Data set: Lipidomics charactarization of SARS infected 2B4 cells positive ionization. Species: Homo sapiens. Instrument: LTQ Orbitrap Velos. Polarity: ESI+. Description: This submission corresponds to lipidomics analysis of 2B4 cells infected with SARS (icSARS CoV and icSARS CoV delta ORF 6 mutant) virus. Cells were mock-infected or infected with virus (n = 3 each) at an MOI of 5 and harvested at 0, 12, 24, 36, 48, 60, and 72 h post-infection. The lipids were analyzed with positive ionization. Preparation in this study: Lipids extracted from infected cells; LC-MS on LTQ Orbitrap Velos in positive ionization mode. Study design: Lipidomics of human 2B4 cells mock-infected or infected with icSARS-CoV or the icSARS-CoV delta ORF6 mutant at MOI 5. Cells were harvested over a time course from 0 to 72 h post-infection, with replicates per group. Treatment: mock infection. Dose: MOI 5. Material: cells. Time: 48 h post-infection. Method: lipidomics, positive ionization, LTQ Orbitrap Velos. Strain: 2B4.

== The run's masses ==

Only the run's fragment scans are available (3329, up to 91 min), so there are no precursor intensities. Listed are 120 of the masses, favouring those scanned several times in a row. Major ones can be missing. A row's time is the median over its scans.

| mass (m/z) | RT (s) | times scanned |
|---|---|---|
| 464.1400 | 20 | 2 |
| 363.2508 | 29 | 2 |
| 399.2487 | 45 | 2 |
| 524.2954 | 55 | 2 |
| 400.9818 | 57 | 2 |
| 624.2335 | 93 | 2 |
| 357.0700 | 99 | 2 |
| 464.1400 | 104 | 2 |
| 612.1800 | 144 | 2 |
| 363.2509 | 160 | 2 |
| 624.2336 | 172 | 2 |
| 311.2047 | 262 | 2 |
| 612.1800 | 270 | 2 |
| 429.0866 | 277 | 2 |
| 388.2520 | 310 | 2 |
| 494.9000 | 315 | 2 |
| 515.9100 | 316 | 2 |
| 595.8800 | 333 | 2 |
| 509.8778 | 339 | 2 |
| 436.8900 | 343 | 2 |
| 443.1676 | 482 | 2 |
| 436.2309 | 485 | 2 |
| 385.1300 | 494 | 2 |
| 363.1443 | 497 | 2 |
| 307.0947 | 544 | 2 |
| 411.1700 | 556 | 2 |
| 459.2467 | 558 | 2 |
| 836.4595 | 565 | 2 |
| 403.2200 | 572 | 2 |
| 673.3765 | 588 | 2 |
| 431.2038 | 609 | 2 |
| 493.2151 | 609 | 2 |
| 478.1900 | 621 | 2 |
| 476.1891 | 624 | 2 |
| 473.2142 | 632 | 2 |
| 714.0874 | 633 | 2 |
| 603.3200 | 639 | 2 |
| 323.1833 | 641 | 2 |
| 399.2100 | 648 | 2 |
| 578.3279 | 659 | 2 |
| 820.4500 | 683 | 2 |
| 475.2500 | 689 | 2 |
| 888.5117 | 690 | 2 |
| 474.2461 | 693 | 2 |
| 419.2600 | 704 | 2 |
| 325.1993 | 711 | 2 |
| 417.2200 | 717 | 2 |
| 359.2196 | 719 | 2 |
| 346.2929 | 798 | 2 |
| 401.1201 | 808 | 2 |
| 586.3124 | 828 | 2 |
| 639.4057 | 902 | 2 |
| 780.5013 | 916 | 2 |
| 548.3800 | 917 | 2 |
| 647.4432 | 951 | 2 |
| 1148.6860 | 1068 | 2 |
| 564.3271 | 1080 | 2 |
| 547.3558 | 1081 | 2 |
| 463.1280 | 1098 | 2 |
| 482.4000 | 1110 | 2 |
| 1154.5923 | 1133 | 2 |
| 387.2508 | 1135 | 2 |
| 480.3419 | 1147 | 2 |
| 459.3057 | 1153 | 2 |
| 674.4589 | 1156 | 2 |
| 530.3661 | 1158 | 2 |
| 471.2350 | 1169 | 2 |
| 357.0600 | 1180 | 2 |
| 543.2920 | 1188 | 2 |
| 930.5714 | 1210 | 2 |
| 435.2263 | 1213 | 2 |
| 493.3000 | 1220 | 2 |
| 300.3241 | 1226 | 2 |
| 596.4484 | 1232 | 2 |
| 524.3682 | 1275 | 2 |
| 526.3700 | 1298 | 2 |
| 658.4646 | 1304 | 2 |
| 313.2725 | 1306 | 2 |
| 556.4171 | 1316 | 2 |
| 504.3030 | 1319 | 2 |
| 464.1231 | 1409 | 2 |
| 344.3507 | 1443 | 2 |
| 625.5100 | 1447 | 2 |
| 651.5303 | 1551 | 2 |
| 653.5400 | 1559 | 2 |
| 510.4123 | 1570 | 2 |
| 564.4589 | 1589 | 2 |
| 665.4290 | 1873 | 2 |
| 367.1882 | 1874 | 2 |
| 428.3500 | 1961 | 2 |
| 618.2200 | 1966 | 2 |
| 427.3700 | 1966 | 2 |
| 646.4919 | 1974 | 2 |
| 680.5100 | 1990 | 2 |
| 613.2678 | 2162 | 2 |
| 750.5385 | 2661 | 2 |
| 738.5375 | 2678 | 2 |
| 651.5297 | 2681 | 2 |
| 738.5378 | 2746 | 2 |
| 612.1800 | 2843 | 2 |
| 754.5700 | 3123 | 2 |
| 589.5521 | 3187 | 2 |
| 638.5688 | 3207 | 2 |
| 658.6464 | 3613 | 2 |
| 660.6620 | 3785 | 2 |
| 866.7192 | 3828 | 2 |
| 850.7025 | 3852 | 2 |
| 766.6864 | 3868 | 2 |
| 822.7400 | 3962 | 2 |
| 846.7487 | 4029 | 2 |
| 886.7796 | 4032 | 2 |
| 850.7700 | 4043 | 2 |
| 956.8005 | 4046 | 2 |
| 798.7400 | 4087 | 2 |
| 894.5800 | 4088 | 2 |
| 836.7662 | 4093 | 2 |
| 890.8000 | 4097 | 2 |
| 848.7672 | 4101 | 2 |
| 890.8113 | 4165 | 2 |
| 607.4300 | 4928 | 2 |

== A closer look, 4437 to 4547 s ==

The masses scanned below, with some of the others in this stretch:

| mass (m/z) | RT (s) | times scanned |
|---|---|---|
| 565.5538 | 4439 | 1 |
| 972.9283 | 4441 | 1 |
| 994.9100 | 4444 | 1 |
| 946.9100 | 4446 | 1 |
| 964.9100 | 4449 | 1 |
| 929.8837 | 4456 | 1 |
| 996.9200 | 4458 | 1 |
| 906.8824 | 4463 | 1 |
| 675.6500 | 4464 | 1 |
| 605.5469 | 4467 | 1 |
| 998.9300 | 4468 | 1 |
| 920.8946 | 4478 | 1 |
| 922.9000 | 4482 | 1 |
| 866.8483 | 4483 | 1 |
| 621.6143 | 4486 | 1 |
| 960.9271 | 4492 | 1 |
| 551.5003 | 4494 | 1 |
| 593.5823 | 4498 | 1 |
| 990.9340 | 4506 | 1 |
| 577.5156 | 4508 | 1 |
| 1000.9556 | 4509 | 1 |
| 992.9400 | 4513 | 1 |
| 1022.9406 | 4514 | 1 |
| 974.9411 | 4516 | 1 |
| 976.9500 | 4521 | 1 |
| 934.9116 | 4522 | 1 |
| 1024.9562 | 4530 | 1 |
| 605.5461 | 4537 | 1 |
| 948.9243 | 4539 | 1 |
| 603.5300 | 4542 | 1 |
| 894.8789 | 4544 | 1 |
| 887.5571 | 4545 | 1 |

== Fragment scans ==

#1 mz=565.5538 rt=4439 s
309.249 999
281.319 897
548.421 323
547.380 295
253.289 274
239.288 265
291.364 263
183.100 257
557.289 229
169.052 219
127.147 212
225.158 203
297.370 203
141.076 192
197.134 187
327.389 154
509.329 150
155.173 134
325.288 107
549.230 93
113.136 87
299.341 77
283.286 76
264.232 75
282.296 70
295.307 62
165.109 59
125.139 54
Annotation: By mass alone: 141.076 C5H9N4O+, 127.147 C9H19+.

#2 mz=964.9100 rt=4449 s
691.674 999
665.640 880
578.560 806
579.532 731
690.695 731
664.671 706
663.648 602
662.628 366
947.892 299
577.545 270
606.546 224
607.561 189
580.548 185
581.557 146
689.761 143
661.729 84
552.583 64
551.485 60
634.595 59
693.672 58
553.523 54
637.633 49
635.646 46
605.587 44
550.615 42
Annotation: Ion formula probably C61H120NO6+. The selected precursor is its M+2 isotope peak. Confidence 0.56.

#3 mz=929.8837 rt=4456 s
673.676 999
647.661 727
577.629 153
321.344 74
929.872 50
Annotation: Ion formula probably C61H117O5+. This scan alone may not settle the call.

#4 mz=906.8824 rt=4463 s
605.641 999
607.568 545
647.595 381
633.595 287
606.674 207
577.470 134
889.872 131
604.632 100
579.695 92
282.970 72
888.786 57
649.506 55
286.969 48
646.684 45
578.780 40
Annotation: Ion formula probably C58H116NO5+. This scan alone may not settle the call.

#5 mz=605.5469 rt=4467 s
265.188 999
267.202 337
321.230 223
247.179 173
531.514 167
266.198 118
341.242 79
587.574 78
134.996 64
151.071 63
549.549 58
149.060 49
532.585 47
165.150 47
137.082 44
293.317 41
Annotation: Ion formula C39H73O4+; adduct and structure open. This scan alone may not settle the call.

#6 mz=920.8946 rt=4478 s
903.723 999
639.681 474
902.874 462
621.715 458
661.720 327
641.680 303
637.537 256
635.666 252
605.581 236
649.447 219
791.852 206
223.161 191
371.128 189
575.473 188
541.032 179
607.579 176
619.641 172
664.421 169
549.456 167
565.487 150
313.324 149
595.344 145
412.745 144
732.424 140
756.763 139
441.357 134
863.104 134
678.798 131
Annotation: Ion formula probably C59H118NO5+.

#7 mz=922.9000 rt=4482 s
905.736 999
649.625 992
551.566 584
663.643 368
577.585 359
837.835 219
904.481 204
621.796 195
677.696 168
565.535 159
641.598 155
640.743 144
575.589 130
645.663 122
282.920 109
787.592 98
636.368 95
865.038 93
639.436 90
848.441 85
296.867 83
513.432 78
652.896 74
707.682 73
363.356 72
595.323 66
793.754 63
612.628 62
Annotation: Ion formula probably C59H118NO5+. The selected precursor is its M+2 isotope peak.

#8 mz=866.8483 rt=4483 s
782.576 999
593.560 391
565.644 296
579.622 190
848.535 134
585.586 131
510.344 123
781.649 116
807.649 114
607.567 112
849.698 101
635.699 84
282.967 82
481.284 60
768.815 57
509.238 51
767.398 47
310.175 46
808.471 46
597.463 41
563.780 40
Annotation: Ion formula probably C55H112NO5+. This scan alone may not settle the call. Some main peaks are unassigned, so the spectrum may be mixed.

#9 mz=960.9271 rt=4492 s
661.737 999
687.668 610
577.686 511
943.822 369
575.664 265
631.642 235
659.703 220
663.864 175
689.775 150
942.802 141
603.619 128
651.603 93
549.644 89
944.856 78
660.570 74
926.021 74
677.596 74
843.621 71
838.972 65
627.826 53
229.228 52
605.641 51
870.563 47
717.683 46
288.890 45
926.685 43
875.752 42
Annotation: Ion formula probably C62H122NO5+. This scan alone may not settle the call.

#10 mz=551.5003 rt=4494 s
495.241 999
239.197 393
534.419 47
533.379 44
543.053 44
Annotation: Ion formula C35H67O4+; adduct and structure open. This scan alone may not settle the call.

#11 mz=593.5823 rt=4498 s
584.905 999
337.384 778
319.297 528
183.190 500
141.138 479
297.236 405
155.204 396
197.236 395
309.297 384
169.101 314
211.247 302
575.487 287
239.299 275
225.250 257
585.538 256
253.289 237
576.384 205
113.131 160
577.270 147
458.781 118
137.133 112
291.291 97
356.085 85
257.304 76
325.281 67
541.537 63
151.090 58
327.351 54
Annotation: Ion formula probably C39H77O3+. This scan alone may not settle the call. Some main peaks are unassigned, so the spectrum may be mixed.

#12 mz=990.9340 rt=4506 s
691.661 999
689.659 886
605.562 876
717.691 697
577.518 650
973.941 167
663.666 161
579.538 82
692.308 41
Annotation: Ion formula C63H124NO6+; adduct and structure open. This scan alone may not settle the call.

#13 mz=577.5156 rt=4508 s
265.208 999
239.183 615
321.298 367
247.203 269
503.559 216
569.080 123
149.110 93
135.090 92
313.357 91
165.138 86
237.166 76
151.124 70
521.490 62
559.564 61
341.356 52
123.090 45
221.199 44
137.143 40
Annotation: Ion formula C37H69O4+; adduct and structure open. This scan alone may not settle the call.

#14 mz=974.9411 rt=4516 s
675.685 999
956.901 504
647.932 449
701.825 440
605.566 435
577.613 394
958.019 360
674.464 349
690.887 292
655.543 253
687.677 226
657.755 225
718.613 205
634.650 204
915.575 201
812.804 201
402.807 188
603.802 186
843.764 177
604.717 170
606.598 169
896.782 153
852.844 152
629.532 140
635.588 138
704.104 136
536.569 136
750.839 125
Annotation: Ion formula probably C63H124NO5+. This scan alone may not settle the call.

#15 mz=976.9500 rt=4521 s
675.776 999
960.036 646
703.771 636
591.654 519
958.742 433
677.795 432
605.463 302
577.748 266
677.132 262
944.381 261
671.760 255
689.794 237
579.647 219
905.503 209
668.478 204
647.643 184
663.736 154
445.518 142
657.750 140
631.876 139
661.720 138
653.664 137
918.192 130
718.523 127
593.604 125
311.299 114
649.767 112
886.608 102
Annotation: Ion formula probably C63H124NO5+. The selected precursor is its M+2 isotope peak.

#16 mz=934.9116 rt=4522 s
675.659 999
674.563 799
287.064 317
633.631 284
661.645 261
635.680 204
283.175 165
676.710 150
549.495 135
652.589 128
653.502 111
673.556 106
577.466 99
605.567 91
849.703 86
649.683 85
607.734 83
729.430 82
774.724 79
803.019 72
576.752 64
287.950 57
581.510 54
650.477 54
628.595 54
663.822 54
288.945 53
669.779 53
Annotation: Ion formula probably C60H120NO5+.

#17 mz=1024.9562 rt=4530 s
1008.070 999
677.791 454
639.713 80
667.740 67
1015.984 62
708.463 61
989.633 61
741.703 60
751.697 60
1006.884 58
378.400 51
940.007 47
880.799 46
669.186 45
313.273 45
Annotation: Ion formula probably C67H126NO5+. This scan alone may not settle the call. Some main peaks are unassigned, so the spectrum may be mixed.

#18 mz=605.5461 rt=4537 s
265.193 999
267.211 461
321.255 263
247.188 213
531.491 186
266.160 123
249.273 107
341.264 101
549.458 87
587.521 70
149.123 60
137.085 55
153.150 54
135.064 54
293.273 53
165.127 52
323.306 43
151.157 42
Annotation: Likely formula C39H74O5 ([M+H-H2O]+, ion C39H73O4+). Confidence 0.87. Class: Glycerolipids. This scan alone may not settle the call.
Annotated peaks:
  m/z 135.064 C5H11O4+
  m/z 165.127 C11H17O+
  m/z 265.193 C20H25+
  m/z 321.255 C24H33+

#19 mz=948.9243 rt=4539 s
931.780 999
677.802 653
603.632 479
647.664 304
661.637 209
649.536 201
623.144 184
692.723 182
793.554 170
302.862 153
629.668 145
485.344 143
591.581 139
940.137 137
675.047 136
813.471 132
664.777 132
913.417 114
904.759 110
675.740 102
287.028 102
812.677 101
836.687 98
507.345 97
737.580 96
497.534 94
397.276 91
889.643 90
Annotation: Ion formula probably C61H122NO5+. This scan alone may not settle the call.

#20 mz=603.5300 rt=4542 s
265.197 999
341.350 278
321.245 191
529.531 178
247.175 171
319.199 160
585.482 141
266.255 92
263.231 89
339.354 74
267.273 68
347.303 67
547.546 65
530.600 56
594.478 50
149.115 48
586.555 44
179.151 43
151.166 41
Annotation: Ion formula probably C39H71O4+.

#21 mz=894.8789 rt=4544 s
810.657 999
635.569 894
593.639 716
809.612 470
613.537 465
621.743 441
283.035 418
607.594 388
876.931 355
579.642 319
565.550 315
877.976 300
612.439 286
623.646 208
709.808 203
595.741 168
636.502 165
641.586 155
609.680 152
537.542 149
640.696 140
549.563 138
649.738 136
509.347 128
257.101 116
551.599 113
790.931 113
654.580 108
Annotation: Ion formula probably C57H116NO5+. This scan alone may not settle the call. Some main peaks are unassigned, so the spectrum may be mixed.

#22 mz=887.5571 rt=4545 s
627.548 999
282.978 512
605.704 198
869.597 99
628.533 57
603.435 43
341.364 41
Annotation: A weak lead: PI 38:4, C47H83O13P, [M+H]+. Confidence 0.61.
Annotated peaks:
  m/z 603.435 C33H64O7P+
  m/z 627.548 C45H71O+

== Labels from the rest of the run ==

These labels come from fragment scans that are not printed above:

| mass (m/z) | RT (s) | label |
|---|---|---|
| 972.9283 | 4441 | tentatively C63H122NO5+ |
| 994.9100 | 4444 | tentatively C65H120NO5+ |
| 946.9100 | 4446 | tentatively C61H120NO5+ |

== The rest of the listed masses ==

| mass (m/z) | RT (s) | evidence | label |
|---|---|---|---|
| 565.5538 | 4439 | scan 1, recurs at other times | unlabelled (perhaps background, or a peak's tail) |
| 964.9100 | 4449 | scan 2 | perhaps an isotope peak of C61H120NO6+ |
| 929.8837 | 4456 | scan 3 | tentatively C61H117O5+ |
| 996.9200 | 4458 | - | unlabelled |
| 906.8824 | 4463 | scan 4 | tentatively C58H116NO5+ |
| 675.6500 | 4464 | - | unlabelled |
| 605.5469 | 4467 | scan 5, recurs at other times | probably C39H73O4+ (perhaps background, or a peak's tail) |
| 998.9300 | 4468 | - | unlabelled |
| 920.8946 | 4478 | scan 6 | tentatively C59H118NO5+ |
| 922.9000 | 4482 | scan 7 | perhaps an isotope peak of C59H118NO5+ |
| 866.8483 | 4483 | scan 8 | tentatively C55H112NO5+ (the spectrum may be mixed) |
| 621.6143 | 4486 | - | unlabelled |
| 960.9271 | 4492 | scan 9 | tentatively C62H122NO5+ |
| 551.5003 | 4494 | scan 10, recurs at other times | probably C35H67O4+ (perhaps background, or a peak's tail) |
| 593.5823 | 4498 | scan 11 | tentatively C39H77O3+ (the spectrum may be mixed) |
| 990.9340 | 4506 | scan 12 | probably C63H124NO6+ |
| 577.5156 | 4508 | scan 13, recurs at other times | probably C37H69O4+ (perhaps background, or a peak's tail) |
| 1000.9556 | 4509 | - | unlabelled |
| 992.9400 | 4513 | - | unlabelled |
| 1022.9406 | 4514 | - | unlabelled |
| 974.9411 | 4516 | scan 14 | tentatively C63H124NO5+ |
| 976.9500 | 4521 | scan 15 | perhaps an isotope peak of C63H124NO5+ |
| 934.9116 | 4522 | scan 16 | tentatively C60H120NO5+ |
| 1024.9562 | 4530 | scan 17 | tentatively C67H126NO5+ (the spectrum may be mixed) |
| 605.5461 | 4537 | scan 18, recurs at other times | probably C39H74O5 [M+H-H2O]+ (perhaps background, or a peak's tail) |
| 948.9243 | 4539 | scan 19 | tentatively C61H122NO5+ |
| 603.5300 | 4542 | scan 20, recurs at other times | tentatively C39H71O4+ (perhaps background, or a peak's tail) |
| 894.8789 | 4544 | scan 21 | tentatively C57H116NO5+ (the spectrum may be mixed) |
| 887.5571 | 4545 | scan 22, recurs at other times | tentatively PI 38:4, C47H83O13P [M+H]+ (perhaps background, or a peak's tail) |